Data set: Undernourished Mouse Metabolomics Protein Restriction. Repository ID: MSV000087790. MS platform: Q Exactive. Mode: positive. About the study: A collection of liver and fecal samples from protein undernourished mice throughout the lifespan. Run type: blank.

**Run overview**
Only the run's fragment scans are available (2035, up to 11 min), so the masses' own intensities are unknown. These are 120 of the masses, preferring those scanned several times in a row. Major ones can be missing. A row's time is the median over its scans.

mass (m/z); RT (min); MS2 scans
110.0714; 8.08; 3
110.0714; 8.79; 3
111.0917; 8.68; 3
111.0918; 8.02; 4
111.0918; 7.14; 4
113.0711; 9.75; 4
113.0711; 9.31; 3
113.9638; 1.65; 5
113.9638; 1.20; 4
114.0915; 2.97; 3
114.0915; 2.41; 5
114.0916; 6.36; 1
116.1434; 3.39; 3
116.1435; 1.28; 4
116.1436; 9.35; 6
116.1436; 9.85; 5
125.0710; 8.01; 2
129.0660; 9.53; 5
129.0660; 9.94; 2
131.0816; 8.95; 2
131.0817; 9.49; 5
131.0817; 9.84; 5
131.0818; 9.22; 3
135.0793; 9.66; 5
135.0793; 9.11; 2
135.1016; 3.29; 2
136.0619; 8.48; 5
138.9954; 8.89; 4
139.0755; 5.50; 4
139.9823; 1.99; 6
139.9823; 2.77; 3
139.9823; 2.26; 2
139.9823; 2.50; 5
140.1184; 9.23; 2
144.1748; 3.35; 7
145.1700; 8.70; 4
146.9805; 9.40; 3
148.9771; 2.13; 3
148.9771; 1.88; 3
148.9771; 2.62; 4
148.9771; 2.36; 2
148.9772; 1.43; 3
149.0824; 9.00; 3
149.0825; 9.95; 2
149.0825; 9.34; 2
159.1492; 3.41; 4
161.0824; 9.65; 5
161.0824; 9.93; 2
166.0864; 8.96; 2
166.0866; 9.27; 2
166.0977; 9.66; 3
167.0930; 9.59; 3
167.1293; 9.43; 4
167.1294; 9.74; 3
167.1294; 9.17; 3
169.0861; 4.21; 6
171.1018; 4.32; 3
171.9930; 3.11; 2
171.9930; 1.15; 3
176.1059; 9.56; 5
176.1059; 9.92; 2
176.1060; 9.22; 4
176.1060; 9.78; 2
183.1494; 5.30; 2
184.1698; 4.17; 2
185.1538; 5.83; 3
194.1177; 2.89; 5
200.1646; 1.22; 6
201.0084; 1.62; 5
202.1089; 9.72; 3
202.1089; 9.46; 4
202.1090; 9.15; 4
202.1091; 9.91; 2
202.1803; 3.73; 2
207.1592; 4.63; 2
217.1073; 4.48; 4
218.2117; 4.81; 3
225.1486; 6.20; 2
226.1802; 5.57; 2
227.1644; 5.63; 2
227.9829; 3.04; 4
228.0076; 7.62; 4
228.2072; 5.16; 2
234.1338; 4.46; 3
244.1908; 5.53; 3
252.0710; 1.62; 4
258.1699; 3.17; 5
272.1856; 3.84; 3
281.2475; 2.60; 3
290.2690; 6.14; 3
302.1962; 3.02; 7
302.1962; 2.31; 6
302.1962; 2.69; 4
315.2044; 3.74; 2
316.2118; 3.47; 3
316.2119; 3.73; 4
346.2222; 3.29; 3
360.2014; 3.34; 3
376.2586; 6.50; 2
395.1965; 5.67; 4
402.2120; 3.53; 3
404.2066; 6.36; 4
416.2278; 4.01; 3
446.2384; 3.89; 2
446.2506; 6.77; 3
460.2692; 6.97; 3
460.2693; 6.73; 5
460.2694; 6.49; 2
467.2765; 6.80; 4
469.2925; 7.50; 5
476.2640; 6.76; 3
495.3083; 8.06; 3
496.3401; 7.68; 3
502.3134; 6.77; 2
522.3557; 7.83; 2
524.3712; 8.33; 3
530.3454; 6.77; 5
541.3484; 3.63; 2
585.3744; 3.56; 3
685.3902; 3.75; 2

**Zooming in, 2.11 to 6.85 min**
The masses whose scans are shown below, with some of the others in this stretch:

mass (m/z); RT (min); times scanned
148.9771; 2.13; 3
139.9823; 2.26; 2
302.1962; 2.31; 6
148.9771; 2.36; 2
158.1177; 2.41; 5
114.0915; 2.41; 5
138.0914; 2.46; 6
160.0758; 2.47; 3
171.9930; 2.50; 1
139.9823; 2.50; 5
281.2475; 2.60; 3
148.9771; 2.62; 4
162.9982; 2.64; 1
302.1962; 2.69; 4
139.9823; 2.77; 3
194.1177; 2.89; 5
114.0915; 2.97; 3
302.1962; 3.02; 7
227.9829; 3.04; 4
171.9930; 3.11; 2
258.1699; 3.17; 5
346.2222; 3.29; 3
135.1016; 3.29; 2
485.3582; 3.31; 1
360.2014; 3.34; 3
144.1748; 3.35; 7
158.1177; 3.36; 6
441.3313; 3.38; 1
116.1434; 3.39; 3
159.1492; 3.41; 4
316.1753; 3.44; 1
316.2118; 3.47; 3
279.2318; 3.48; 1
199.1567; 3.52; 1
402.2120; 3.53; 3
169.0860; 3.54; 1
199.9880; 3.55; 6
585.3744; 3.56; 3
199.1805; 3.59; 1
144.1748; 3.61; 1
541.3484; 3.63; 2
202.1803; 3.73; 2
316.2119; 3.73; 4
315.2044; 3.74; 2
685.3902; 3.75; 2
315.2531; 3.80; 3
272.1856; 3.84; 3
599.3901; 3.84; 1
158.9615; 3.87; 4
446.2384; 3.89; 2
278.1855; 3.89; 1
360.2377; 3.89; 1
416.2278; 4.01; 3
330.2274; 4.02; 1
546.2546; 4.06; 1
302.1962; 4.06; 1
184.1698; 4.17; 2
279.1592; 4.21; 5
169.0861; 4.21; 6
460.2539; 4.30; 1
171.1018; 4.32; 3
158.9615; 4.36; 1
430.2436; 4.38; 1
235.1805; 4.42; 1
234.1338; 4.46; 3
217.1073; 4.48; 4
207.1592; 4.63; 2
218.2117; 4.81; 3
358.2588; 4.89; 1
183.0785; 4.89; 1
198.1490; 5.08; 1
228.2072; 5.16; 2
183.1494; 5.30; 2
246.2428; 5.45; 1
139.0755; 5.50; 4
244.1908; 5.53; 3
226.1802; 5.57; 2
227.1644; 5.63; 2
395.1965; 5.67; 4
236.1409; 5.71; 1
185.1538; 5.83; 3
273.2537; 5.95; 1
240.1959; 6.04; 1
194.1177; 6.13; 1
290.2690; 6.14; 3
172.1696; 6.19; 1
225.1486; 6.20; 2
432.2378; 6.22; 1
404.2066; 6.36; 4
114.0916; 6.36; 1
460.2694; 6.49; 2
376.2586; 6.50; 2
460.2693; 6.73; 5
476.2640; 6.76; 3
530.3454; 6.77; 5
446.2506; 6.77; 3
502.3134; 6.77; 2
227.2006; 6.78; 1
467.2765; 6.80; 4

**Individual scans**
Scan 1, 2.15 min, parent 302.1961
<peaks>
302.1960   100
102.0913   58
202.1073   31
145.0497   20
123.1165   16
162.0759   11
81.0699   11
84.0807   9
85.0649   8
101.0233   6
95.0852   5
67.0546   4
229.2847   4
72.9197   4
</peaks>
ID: Likely formula C15H27NO5 ([M+H]+, ion C15H28NO5+).
Peaks: 302.1960 = C15H28NO5+ precursor; 202.1073 = C9H16NO4+ (loss of C6H12O); 162.0759 = C6H12NO4+ (loss of C9H16O); 145.0497 = C6H9O4+ (loss of C9H19NO); 123.1165 = C9H15+ (loss of C6H13NO5); 102.0913 = C5H12NO+; 101.0233 = C4H5O3+; 95.0852 = C7H11+; 85.0649 = C5H9O+; 84.0807 = C5H10N+; 81.0699 = C6H9+; 67.0546 = C5H7+

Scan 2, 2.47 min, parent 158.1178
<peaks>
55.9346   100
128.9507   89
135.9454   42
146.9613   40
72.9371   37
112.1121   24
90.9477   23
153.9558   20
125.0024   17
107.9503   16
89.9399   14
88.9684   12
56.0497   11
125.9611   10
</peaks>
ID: The ion is C8H16NO2+. A better scan would help confirm this. Much of the strong signal is not assigned to this ion.

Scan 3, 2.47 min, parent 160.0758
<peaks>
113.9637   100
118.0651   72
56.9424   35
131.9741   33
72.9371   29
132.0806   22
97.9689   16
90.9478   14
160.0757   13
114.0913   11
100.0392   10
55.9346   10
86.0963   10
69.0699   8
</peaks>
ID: Likely Indole-3-acetaldehyde, O=CCc1c[nH]c2ccccc12 (C10H9NO, [M+H]+). Much of the strong signal is not assigned to this ion.

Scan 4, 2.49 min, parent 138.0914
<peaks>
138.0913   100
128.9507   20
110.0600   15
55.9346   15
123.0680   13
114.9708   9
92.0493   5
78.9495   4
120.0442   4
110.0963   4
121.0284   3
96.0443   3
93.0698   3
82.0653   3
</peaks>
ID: The ion is C8H12NO+.

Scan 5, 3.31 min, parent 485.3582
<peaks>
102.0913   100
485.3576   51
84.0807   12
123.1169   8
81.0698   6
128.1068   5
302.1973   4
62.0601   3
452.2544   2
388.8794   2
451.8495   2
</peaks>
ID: Likely CC1(C)CC(OC(=O)CCC(=O)OC2CC(C)(C)N(CCO)C(C)(C)C2)CC(C)(C)N1CCO (C26H48N2O6, [M+H]+). Class: Piperidines.
Peaks: 485.3576 = C26H49N2O6+ precursor; 128.1068 = C7H14NO+; 123.1169 = C9H15+; 102.0913 = C5H12NO+; 84.0807 = C5H10N+ tetrahydropyridinium (piperidine type); 81.0698 = C6H9+
Structure candidates for C26H48N2O6 [M+H]+, most likely first: CC1(C)CC(OC(=O)CCC(=O)OC2CC(C)(C)N(CCO)C(C)(C)C2)CC(C)(C)N1CCO (0.71); CCON1C(C)(C)CC(OC(=O)CCC(=O)OC2CC(C)(C)N(OCC)C(C)(C)C2)CC1(C)C (0.04); other (0.25)

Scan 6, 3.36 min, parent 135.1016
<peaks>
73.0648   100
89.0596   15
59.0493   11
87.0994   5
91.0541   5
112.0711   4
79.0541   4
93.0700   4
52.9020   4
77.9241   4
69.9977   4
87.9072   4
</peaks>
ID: Likely 2-(2-Ethoxyethoxy)ethanol, CCOCCOCCO (C6H14O3, [M+H]+). Class: Organooxygen compounds.
Peaks: 89.0596 = C4H9O2+ (loss of C2H6O); 73.0648 = C4H9O+ (*CCOCC); 59.0493 = C3H7O+ (loss of C3H8O2)
Structure candidates for C6H14O3 [M+H]+, most likely first: 2-(2-Ethoxyethoxy)ethanol, CCOCCOCCO (0.79); other (0.21)

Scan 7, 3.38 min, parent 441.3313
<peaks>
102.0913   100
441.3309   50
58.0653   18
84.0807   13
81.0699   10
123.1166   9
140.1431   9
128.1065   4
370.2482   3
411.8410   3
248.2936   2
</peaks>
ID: Likely formula C24H44N2O5 ([M+H]+, ion C24H45N2O5+). Class: Piperidines.
Peaks: 441.3309 = C24H45N2O5+ precursor; 140.1431 = C9H18N+; 123.1166 = C9H15+; 102.0913 = C5H12NO+; 84.0807 = C5H10N+; 81.0699 = C6H9+; 58.0653 = C3H8N+
Structure candidates for C24H44N2O5 [M+H]+, most likely first: CC1(C)CC(OC(=O)CCC(=O)OC2CC(C)(C)N(CCO)C(C)(C)C2)CC(C)(C)N1 (in silico) (0.16); other (0.84)

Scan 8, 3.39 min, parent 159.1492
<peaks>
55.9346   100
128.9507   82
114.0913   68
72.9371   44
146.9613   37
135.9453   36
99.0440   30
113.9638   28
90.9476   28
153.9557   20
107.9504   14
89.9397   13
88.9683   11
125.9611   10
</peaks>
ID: Reads as inorganic or metal-containing ion.

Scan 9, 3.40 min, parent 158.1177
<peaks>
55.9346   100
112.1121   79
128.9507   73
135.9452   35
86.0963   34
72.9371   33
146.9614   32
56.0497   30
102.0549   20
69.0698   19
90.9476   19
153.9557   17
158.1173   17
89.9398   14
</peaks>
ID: The ion is C8H16NO2+. A better scan would help confirm this. Much of the strong signal is not assigned to this ion.

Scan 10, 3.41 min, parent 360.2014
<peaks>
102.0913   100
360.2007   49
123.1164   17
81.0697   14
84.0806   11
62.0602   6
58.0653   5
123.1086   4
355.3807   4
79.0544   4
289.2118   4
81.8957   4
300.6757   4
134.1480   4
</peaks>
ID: Likely formula C17H29NO7 ([M+H]+, ion C17H30NO7+).
Peaks: 360.2007 = C17H30NO7+ precursor; 123.1164 = C9H15+; 102.0913 = C5H12NO+; 84.0806 = C5H10N+; 81.0697 = C6H9+; 62.0602 = C2H8NO+; 58.0653 = C3H8N+
Structure candidates for C17H29NO7 [M+H]+, most likely first: CC1(C)CC(OC(=O)CC(CC(=O)O)C(=O)O)CC(C)(C)N1CCO (in silico) (0.13); other (0.87)

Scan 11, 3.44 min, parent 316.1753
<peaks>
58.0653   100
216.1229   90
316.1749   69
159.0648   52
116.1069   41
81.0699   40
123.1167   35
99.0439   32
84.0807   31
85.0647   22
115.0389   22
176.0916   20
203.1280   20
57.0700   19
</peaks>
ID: Best ion formula, uncertain: C15H26NO6+.
Peaks: 316.1749 = C15H26NO6+ precursor; 216.1229 = C10H18NO4+ (loss of C5H8O2); 203.1280 = C10H19O4+ (loss of C5H7NO2); 176.0916 = C7H14NO4+ (loss of C8H12O2); 159.0648 = C7H11O4+ (loss of C8H15NO2); 123.1167 = C9H15+ (loss of C6H11NO6); 116.1069 = C6H14NO+; 115.0389 = C5H7O3+; 99.0439 = C5H7O2+; 85.0647 = C5H9O+; 84.0807 = C5H10N+; 81.0699 = C6H9+; 58.0653 = C3H8N+; 57.0700 = C4H9+

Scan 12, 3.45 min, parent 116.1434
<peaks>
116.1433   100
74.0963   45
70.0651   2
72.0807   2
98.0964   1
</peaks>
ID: Likely formula C7H17N ([M+H]+, ion C7H18N+). Class: Organonitrogen compounds.
Peaks: 116.1433 = C7H18N+ precursor; 74.0963 = C4H12N+ (loss of C3H6); 72.0807 = C4H10N+ (loss of C3H8)
Structure candidates for C7H17N [M+H]+, most likely first: Butylisopropylamine, CCCCNC(C)C (0.17); methanidyl(dipropyl)azanium, [CH2-][NH+](CCC)CCC (0.03); other (0.80)

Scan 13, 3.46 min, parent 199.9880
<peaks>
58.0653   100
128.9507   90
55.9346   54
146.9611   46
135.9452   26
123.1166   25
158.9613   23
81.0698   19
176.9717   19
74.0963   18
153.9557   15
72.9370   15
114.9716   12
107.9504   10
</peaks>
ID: Reads as inorganic or metal-containing ion.

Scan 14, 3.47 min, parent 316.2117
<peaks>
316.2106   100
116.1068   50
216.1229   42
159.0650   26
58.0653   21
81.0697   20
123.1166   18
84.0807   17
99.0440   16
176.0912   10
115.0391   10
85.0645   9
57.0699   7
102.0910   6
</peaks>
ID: [M+H]+ of C16H29NO5; best candidate, uncertain: COC(=O)CCC(=O)OCCN1C(C)(C)CC(O)CC1(C)C.
Peaks: 316.2106 = C16H30NO5+ precursor; 216.1229 = C10H18NO4+ (loss of C6H12O); 176.0912 = C7H14NO4+ (loss of C9H16O); 159.0650 = C7H11O4+ (loss of C9H19NO); 123.1166 = C9H15+ (loss of C7H15NO5); 116.1068 = C6H14NO+; 115.0391 = C5H7O3+; 102.0910 = C5H12NO+; 99.0440 = C5H7O2+; 85.0645 = C5H9O+; 84.0807 = C5H10N+; 81.0697 = C6H9+; 58.0653 = C3H8N+; 57.0699 = C4H9+
Structure candidates for C16H29NO5 [M+H]+, most likely first: COC(=O)CCC(=O)OCCN1C(C)(C)CC(O)CC1(C)C (0.63); C=C(CC(=O)OC)OOCCN1C(C)(C)CC(O)CC1(C)C (0.07); COC(=O)CCC(=O)OCCN1C(C)(C)CCC(O)C1(C)C (0.03); other (0.27)

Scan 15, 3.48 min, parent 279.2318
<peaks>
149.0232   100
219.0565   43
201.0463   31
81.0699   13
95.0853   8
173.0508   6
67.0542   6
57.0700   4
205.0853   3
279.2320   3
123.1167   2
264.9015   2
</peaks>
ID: The ion is C18H31O2+. A better scan would help confirm this. Much of the strong signal is not assigned to this ion.

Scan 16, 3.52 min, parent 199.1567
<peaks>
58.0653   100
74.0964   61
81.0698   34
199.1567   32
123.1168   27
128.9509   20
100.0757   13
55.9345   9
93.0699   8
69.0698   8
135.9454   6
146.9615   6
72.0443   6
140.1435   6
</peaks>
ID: By mass alone: 140.1435 C9H18N+, 123.1168 C9H15+, 100.0757 C5H10NO+, 74.0964 C4H12N+, 72.0443 C3H6NO+, 58.0653 C3H8N+. Formula: undetermined. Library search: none.

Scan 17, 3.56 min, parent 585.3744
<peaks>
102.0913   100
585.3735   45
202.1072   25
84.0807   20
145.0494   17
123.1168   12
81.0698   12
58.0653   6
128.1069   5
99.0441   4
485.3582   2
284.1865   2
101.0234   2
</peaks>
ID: Best ion formula, uncertain: C30H53N2O9+.
Peaks: 585.3735 = C30H53N2O9+ precursor; 202.1072 = C9H16NO4+; 145.0494 = C6H9O4+; 128.1069 = C7H14NO+; 123.1168 = C9H15+; 102.0913 = C5H12NO+; 84.0807 = C5H10N+; 81.0698 = C6H9+; 58.0653 = C3H8N+
Structure candidates for C30H52N2O9 [M+H]+, most likely first: CC1(C)CC(OC(=O)CCC(=O)OC2CC(C)(C)N(CCOC(=O)CCC(=O)O)C(C)(C)C2)CC(C)(C)N1CCO (in silico) (0.10); other (0.90)

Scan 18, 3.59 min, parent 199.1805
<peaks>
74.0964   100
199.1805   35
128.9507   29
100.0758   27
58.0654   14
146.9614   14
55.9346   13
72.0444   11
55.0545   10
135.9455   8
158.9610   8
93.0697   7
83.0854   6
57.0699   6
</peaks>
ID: Likely formula C11H22N2O ([M+H]+, ion C11H23N2O+). Class: Organic carbonic acids and derivatives.
Peaks: 199.1805 = C11H23N2O+ precursor; 100.0758 = C5H10NO+ (loss of C6H13N); 93.0697 = C7H9+; 83.0854 = C6H11+ (loss of C5H12N2O); 74.0964 = C4H12N+ (loss of C7H11NO); 72.0444 = C3H6NO+ (loss of C8H17N); 58.0654 = C3H8N+ (loss of C8H15NO); 57.0699 = C4H9+ (loss of C7H14N2O); 55.0545 = C4H7+ (loss of C7H16N2O)
Structure candidates for C11H22N2O [M+H]+, most likely first: 3-cyclohexyl-1,1-diethylurea, CCN(CC)C(=O)NC1CCCCC1 (0.20); other (0.80)

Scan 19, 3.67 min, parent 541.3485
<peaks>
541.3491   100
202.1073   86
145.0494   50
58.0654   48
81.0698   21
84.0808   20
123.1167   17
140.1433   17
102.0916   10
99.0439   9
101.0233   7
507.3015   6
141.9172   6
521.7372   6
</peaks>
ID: Likely formula C28H48N2O8 ([M+H]+, ion C28H49N2O8+).
Peaks: 541.3491 = C28H49N2O8+ precursor; 202.1073 = C9H16NO4+; 145.0494 = C6H9O4+; 140.1433 = C9H18N+; 123.1167 = C9H15+; 102.0916 = C5H12NO+; 101.0233 = C4H5O3+; 99.0439 = C5H7O2+; 84.0808 = C5H10N+; 81.0698 = C6H9+; 58.0654 = C3H8N+
Structure candidates for C28H48N2O8 [M+H]+, most likely first: CC1(C)CC(OC(=O)CCC(=O)OCCOC(=O)CCC(=O)OC2CC(C)(C)NC(C)(C)C2)CC(C)(C)N1 (in silico) (0.16); other (0.84)

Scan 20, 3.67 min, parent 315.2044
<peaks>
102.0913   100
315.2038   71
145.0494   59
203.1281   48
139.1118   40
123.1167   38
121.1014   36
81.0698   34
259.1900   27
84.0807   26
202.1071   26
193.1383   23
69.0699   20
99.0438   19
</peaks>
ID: By mass alone: 139.1118 C9H15O+, 123.1167 C9H15+, 121.1014 C9H13+, 102.0913 C5H12NO+, 99.0438 C5H7O2+, 84.0807 C5H10N+, 81.0698 C6H9+, 69.0699 C5H9+. Often a marker: 84.0807 (lysine or pipecolate immonium); isomers are possible. Formula: undetermined. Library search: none.

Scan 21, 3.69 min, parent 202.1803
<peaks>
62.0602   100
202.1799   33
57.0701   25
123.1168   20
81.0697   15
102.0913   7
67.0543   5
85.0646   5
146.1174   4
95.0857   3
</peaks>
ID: Likely 4-Hydroxy-1-(2-hydroxyethyl)-2,2,6,6-tetramethylpiperidine, CC1(C)CC(O)CC(C)(C)N1CCO (C11H23NO2, [M+H]+).
Peaks: 202.1799 = C11H24NO2+ precursor; 146.1174 = C7H16NO2+ (loss of C4H8); 123.1168 = C9H15+; 102.0913 = C5H12NO+ (loss of C6H12O); 85.0646 = C5H9O+ (loss of C6H15NO); 81.0697 = C6H9+; 67.0543 = C5H7+; 62.0602 = C2H8NO+ (loss of C9H16O); 57.0701 = C4H9+ (loss of C7H15NO2)
Structure candidates for C11H23NO2 [M+H]+, most likely first: 4-Hydroxy-1-(2-hydroxyethyl)-2,2,6,6-tetramethylpiperidine, CC1(C)CC(O)CC(C)(C)N1CCO (0.85); other (0.15)

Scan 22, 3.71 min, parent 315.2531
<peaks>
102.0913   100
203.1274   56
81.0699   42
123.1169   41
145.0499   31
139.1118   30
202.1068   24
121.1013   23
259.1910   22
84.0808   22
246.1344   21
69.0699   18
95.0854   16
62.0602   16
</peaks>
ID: Neutral losses: C4H8 to 259.1910. By mass alone: 145.0499 C6H9O4+, 139.1118 C9H15O+, 123.1169 C9H15+, 102.0913 C5H12NO+, 95.0854 C7H11+, 84.0808 C5H10N+, 81.0699 C6H9+, 69.0699 C5H9+, 62.0602 C2H8NO+. Often a marker: 84.0808 (lysine or pipecolate immonium); isomers are possible. Formula: undetermined. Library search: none.

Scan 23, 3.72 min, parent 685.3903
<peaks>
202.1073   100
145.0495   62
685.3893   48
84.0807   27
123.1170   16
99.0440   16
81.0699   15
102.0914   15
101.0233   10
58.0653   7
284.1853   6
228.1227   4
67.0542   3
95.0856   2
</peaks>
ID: Best ion formula, uncertain: C34H57N2O12+.
Peaks: 685.3893 = C34H57N2O12+ precursor; 284.1853 = C15H26NO4+; 228.1227 = C11H18NO4+; 202.1073 = C9H16NO4+; 145.0495 = C6H9O4+; 123.1170 = C9H15+; 102.0914 = C5H12NO+; 101.0233 = C4H5O3+; 99.0440 = C5H7O2+; 84.0807 = C5H10N+; 81.0699 = C6H9+; 58.0653 = C3H8N+
Structure candidates for C34H56N2O12 [M+H]+, most likely first: CC1(C)CC(OC(=O)CCC(=O)OC2CC(C)(C)N(CCOC(=O)CCC(=O)O)C(C)(C)C2)CC(C)(C)N1CCOC(=O)CCC(=O)O (in silico) (0.19); other (0.81)

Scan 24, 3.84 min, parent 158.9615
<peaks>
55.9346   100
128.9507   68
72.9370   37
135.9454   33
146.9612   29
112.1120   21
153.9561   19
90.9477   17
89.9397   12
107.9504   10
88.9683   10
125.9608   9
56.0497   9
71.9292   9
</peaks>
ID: Reads as salt cluster ion.

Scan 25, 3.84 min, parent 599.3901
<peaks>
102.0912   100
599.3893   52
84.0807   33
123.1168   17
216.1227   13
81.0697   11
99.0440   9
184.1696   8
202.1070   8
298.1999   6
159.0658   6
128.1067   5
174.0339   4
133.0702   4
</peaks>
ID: By mass alone: 128.1067 C7H14NO+, 123.1168 C9H15+, 102.0912 C5H12NO+, 99.0440 C5H7O2+, 84.0807 C5H10N+, 81.0697 C6H9+. Often a marker: 84.0807 (lysine or pipecolate immonium); isomers are possible. Formula: undetermined. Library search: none.

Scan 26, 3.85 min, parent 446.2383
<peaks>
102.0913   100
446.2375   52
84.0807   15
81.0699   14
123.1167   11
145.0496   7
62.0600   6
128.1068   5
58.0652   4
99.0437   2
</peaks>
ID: Best ion formula, uncertain: C21H36NO9+.
Peaks: 446.2375 = C21H36NO9+ precursor; 145.0496 = C6H9O4+; 128.1068 = C7H14NO+; 123.1167 = C9H15+; 102.0913 = C5H12NO+; 84.0807 = C5H10N+; 81.0699 = C6H9+; 62.0600 = C2H8NO+
Structure candidates for C21H35NO9 [M+H]+, most likely first: CC1(C)CC(OC(=O)CCC(=O)OCCOC(=O)CCC(=O)O)CC(C)(C)N1CCO (in silico) (0.21); other (0.79)

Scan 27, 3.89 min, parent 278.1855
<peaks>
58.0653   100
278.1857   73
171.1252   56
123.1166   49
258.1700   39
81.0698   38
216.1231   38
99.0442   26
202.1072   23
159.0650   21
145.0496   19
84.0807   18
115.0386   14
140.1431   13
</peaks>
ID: By mass alone: 140.1431 C9H18N+, 123.1166 C9H15+, 99.0442 C5H7O2+, 84.0807 C5H10N+, 81.0698 C6H9+, 58.0653 C3H8N+. Often a marker: 84.0807 (lysine or pipecolate immonium); isomers are possible. Formula: undetermined. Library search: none.

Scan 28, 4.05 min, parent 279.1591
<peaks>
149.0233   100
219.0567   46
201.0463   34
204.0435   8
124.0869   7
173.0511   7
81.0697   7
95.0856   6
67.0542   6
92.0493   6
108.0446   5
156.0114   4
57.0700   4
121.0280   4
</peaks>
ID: Likely Dibutyl phthalate, CCCCOC(=O)c1ccccc1C(=O)OCCCC or a close isomer (C16H22O4, [M+H]+). Class: Benzene and substituted derivatives.
Peaks: 149.0233 = C8H5O3+ (loss of C8H18O); 95.0856 = C7H11+ (loss of C9H12O4); 81.0697 = C6H9+ (loss of C10H14O4); 67.0542 = C5H7+; 57.0700 = C4H9+

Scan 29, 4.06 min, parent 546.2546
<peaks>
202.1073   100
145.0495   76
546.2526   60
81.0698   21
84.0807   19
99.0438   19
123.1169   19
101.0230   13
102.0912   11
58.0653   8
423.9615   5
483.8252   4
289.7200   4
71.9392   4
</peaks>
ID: Best ion formula, uncertain: C25H40NO12+.
Peaks: 546.2526 = C25H40NO12+ precursor; 202.1073 = C9H16NO4+; 145.0495 = C6H9O4+; 123.1169 = C9H15+; 102.0912 = C5H12NO+; 101.0230 = C4H5O3+; 99.0438 = C5H7O2+; 84.0807 = C5H10N+; 81.0698 = C6H9+; 58.0653 = C3H8N+

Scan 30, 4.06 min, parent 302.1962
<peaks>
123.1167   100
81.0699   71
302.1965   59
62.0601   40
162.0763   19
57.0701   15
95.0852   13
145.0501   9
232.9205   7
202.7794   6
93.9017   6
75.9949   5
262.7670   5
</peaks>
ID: Best ion formula, uncertain: C15H28NO5+.
Peaks: 302.1965 = C15H28NO5+ precursor; 162.0763 = C6H12NO4+ (loss of C9H16O); 145.0501 = C6H9O4+ (loss of C9H19NO); 123.1167 = C9H15+ (loss of C6H13NO5); 95.0852 = C7H11+; 81.0699 = C6H9+; 62.0601 = C2H8NO+; 57.0701 = C4H9+

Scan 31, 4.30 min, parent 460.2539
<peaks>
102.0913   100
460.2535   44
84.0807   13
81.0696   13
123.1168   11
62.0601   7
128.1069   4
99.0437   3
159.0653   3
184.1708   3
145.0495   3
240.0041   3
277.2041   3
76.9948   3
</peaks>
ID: Formula candidates: C22H38NO9+, score 0.84. Under C22H38NO9+: peaks explained: 123.1168 C9H15+, 81.0696 C6H9+. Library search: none.

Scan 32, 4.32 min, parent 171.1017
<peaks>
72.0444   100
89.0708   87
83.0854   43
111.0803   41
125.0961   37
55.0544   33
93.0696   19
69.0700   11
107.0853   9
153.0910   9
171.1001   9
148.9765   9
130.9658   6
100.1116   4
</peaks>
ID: Likely formula C9H14O3 ([M+H]+, ion C9H15O3+).

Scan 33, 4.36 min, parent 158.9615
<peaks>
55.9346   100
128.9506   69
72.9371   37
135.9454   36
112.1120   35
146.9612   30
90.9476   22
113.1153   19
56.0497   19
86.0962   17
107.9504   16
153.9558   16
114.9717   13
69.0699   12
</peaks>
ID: Reads as salt cluster ion.

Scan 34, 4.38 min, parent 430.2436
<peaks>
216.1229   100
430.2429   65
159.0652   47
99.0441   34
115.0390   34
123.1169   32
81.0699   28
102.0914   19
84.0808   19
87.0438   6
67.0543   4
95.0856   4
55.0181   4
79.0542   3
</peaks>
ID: Likely COC(=O)CCC(=O)OCCN1C(C)(C)CC(OC(=O)CCC(=O)OC)CC1(C)C (C21H35NO8, [M+H]+). Class: Carboxylic acids and derivatives.
Peaks: 430.2429 = C21H36NO8+ precursor; 216.1229 = C10H18NO4+; 159.0652 = C7H11O4+ (*CCOC(=O)CCC(=O)OC); 123.1169 = C9H15+; 115.0390 = C5H7O3+ (*C(=O)CCC(=O)OC); 102.0914 = C5H12NO+; 99.0441 = C5H7O2+; 87.0438 = C4H7O2+ (*CCC(=O)OC); 84.0808 = C5H10N+ tetrahydropyridinium (piperidine type); 81.0699 = C6H9+; 67.0543 = C5H7+
Structure candidates for C21H35NO8 [M+H]+, most likely first: COC(=O)CCC(=O)OCCN1C(C)(C)CC(OC(=O)CCC(=O)OC)CC1(C)C (0.76); other (0.24)

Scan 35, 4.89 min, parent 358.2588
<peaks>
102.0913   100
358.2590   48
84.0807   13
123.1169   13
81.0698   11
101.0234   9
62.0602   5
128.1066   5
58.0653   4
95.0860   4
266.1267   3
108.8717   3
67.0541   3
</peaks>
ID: Best ion formula, uncertain: C19H36NO5+.
Peaks: 358.2590 = C19H36NO5+ precursor; 128.1066 = C7H14NO+; 123.1169 = C9H15+; 102.0913 = C5H12NO+; 101.0234 = C4H5O3+; 95.0860 = C7H11+; 84.0807 = C5H10N+; 81.0698 = C6H9+; 62.0602 = C2H8NO+; 58.0653 = C3H8N+
Structure candidates for C19H35NO5 [M+H]+, most likely first: CCCCOC(=O)CCC(=O)OC1CC(C)(C)N(CCO)C(C)(C)C1 (in silico) (0.12); other (0.88)

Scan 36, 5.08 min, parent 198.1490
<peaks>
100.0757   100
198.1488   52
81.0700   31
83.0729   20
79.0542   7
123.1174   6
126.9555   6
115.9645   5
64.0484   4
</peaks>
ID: The ion is C11H20NO2+.
Peaks: 198.1488 = C11H20NO2+ precursor; 123.1174 = C9H15+ (loss of C2H5NO2); 100.0757 = C5H10NO+ (loss of C6H10O); 81.0700 = C6H9+ (loss of C5H11NO2); 79.0542 = C6H7+ (loss of C5H13NO2)

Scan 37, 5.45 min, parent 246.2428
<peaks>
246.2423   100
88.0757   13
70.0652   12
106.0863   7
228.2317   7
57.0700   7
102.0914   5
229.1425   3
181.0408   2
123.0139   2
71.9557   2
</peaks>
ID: The ion is C14H32NO2+.
Peaks: 246.2423 = C14H32NO2+ precursor; 228.2317 = C14H30NO+ (loss of H2O); 57.0700 = C4H9+ (loss of C10H23NO2)

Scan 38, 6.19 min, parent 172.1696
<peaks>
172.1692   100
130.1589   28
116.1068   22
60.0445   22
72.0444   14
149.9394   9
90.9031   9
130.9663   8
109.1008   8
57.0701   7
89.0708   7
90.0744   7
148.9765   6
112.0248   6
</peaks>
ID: Likely formula C10H21NO ([M+H]+, ion C10H22NO+). Class: Carboxylic acids and derivatives.
Peaks: 172.1692 = C10H22NO+ precursor; 130.1589 = C8H20N+ (loss of C2H2O); 116.1068 = C6H14NO+ (loss of C4H8); 109.1008 = C8H13+; 72.0444 = C3H6NO+ (loss of C7H16); 60.0445 = C2H6NO+ (loss of C8H16); 57.0701 = C4H9+ (loss of C6H13NO)
Structure candidates for C10H21NO [M+H]+, most likely first: N,N-Dibutylacetamide, CCCCN(CCCC)C(C)=O (0.50); other (0.50)

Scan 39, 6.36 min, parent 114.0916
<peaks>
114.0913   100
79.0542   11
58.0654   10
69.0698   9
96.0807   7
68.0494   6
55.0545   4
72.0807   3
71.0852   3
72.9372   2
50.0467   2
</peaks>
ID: The ion is C6H12NO+.
Peaks: 114.0913 = C6H12NO+ precursor; 96.0807 = C6H10N+ (loss of H2O); 79.0542 = C6H7+ (loss of H2O + NH3); 72.0807 = C4H10N+ (loss of C2H2O); 71.0852 = C5H11+ (loss of HNCO); 69.0698 = C5H9+ (loss of CH3NO); 68.0494 = C4H6N+ (loss of C2H6O); 58.0654 = C3H8N+ (loss of C3H4O); 55.0545 = C4H7+ (loss of C2H5NO)

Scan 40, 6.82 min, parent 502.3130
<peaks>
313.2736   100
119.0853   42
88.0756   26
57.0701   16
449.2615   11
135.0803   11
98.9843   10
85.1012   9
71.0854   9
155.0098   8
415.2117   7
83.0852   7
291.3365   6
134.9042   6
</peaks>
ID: The ion is C22H49NO9P+. Class: Glycerophospholipids.
Peaks: 313.2736 = C19H37O3+; 155.0098 = C3H8O5P+; 135.0803 = C9H11O+; 119.0853 = C9H11+; 98.9843 = H4O4P+; 85.1012 = C6H13+; 83.0852 = C6H11+; 71.0854 = C5H11+; 57.0701 = C4H9+

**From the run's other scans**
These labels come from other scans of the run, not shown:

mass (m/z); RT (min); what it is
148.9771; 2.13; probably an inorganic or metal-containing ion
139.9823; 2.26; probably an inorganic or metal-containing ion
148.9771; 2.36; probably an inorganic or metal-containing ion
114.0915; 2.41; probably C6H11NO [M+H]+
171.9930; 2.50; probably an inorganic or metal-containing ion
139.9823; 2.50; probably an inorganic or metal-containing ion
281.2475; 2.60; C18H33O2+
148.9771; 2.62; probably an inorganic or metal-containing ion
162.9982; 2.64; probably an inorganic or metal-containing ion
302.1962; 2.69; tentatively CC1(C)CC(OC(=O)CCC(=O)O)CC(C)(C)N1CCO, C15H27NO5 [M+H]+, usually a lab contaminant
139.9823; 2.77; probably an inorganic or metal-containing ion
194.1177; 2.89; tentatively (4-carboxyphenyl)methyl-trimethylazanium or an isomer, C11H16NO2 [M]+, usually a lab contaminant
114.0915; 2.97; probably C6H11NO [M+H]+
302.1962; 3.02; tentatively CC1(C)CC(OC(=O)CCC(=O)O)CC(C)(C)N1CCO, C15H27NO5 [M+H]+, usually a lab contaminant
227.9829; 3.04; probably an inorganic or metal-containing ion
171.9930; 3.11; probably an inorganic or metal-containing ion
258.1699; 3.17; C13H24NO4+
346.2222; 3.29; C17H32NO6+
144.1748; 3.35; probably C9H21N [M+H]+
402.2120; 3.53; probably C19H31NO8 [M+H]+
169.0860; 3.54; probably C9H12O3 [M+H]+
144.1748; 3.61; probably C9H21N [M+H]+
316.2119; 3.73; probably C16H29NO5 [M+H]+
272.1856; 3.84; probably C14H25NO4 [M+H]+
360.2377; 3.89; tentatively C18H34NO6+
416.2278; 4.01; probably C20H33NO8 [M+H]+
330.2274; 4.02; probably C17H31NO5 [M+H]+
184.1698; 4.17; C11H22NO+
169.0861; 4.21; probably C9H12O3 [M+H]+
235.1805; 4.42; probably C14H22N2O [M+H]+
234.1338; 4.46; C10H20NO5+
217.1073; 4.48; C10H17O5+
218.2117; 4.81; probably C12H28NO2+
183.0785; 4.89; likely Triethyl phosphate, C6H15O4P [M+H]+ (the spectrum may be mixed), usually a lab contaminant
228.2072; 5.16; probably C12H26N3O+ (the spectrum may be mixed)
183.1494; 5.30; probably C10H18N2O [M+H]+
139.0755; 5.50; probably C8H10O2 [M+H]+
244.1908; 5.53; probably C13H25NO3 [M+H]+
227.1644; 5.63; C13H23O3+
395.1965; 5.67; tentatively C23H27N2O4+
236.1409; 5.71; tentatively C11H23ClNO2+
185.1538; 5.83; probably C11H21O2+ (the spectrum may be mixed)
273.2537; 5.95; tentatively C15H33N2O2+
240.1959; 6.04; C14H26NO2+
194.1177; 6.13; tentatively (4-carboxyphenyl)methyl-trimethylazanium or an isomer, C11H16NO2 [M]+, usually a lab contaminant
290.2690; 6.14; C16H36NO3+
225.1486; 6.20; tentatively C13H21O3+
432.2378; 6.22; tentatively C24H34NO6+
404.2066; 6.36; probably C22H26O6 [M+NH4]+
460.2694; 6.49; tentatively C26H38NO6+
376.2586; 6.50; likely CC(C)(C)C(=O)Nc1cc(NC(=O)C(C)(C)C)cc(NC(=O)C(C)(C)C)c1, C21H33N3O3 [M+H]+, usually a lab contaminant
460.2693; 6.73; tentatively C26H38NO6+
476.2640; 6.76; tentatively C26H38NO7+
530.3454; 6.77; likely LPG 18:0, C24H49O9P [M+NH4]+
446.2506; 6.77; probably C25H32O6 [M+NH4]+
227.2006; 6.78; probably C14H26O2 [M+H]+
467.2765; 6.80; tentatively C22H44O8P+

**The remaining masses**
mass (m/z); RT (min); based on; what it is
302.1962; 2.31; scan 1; probably C15H27NO5 [M+H]+
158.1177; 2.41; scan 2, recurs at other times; probably C8H16NO2+ (the spectrum may be mixed) (perhaps background, or a peak's tail)
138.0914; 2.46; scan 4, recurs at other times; probably C8H12NO+ (perhaps background, or a peak's tail)
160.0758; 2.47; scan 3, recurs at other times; likely Indole-3-acetaldehyde, C10H9NO [M+H]+ (the spectrum may be mixed) (perhaps background, or a peak's tail)
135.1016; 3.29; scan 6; likely 2-(2-Ethoxyethoxy)ethanol, C6H14O3 [M+H]+, usually a lab contaminant
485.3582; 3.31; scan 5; likely CC1(C)CC(OC(=O)CCC(=O)OC2CC(C)(C)N(CCO)C(C)(C)C2)CC(C)(C)N1CCO, C26H48N2O6 [M+H]+, usually a lab contaminant
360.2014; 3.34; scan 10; probably C17H29NO7 [M+H]+
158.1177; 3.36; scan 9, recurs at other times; probably C8H16NO2+ (the spectrum may be mixed) (perhaps background, or a peak's tail)
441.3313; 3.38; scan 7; probably C24H44N2O5 [M+H]+
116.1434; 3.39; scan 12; probably C7H17N [M+H]+
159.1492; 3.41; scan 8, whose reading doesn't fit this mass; unknown
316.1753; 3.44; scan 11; tentatively C15H26NO6+
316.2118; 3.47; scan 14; tentatively COC(=O)CCC(=O)OCCN1C(C)(C)CC(O)CC1(C)C, C16H29NO5 [M+H]+, usually a lab contaminant
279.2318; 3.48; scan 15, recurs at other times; probably C18H31O2+ (the spectrum may be mixed) (perhaps background, or a peak's tail)
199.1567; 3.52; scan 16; unknown
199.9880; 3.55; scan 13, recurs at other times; probably an inorganic or metal-containing ion (perhaps background, or a peak's tail)
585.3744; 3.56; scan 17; tentatively C30H53N2O9+
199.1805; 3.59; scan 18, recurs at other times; probably C11H22N2O [M+H]+ (perhaps background, or a peak's tail)
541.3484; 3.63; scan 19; probably C28H48N2O8 [M+H]+
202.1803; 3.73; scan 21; likely 4-Hydroxy-1-(2-hydroxyethyl)-2,2,6,6-tetramethylpiperidine, C11H23NO2 [M+H]+, usually a lab contaminant
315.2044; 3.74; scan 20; unknown
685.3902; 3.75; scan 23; tentatively C34H57N2O12+
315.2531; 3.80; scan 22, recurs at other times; unknown (perhaps background, or a peak's tail)
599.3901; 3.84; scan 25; unknown
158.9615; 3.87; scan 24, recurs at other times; probably a salt cluster ion (perhaps background, or a peak's tail)
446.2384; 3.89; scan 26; tentatively C21H36NO9+
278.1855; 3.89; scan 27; unknown
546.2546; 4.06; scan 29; tentatively C25H40NO12+
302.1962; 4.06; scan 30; tentatively C15H28NO5+
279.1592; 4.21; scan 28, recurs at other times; likely Dibutyl phthalate or an isomer, C16H22O4 [M+H]+, usually a lab contaminant (perhaps background, or a peak's tail)
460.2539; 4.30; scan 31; unknown
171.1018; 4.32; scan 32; probably C9H14O3 [M+H]+
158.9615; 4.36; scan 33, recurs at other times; probably a salt cluster ion (perhaps background, or a peak's tail)
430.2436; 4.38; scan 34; likely COC(=O)CCC(=O)OCCN1C(C)(C)CC(OC(=O)CCC(=O)OC)CC1(C)C, C21H35NO8 [M+H]+, usually a lab contaminant
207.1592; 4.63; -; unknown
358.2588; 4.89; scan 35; tentatively C19H36NO5+
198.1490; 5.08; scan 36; C11H20NO2+
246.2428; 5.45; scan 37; C14H32NO2+
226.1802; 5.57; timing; probably [M+H-H2O]+ of the molecule that gives 244.1908 (C13H25NO3)
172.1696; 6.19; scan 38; probably C10H21NO [M+H]+
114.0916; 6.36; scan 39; C6H12NO+
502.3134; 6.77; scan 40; C22H49NO9P+

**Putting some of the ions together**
- At 5.53 min, 2 masses probably come from one molecule, C13H25NO3: 244.1908 [M+H]+ and 226.1802 [M+H-H2O]+.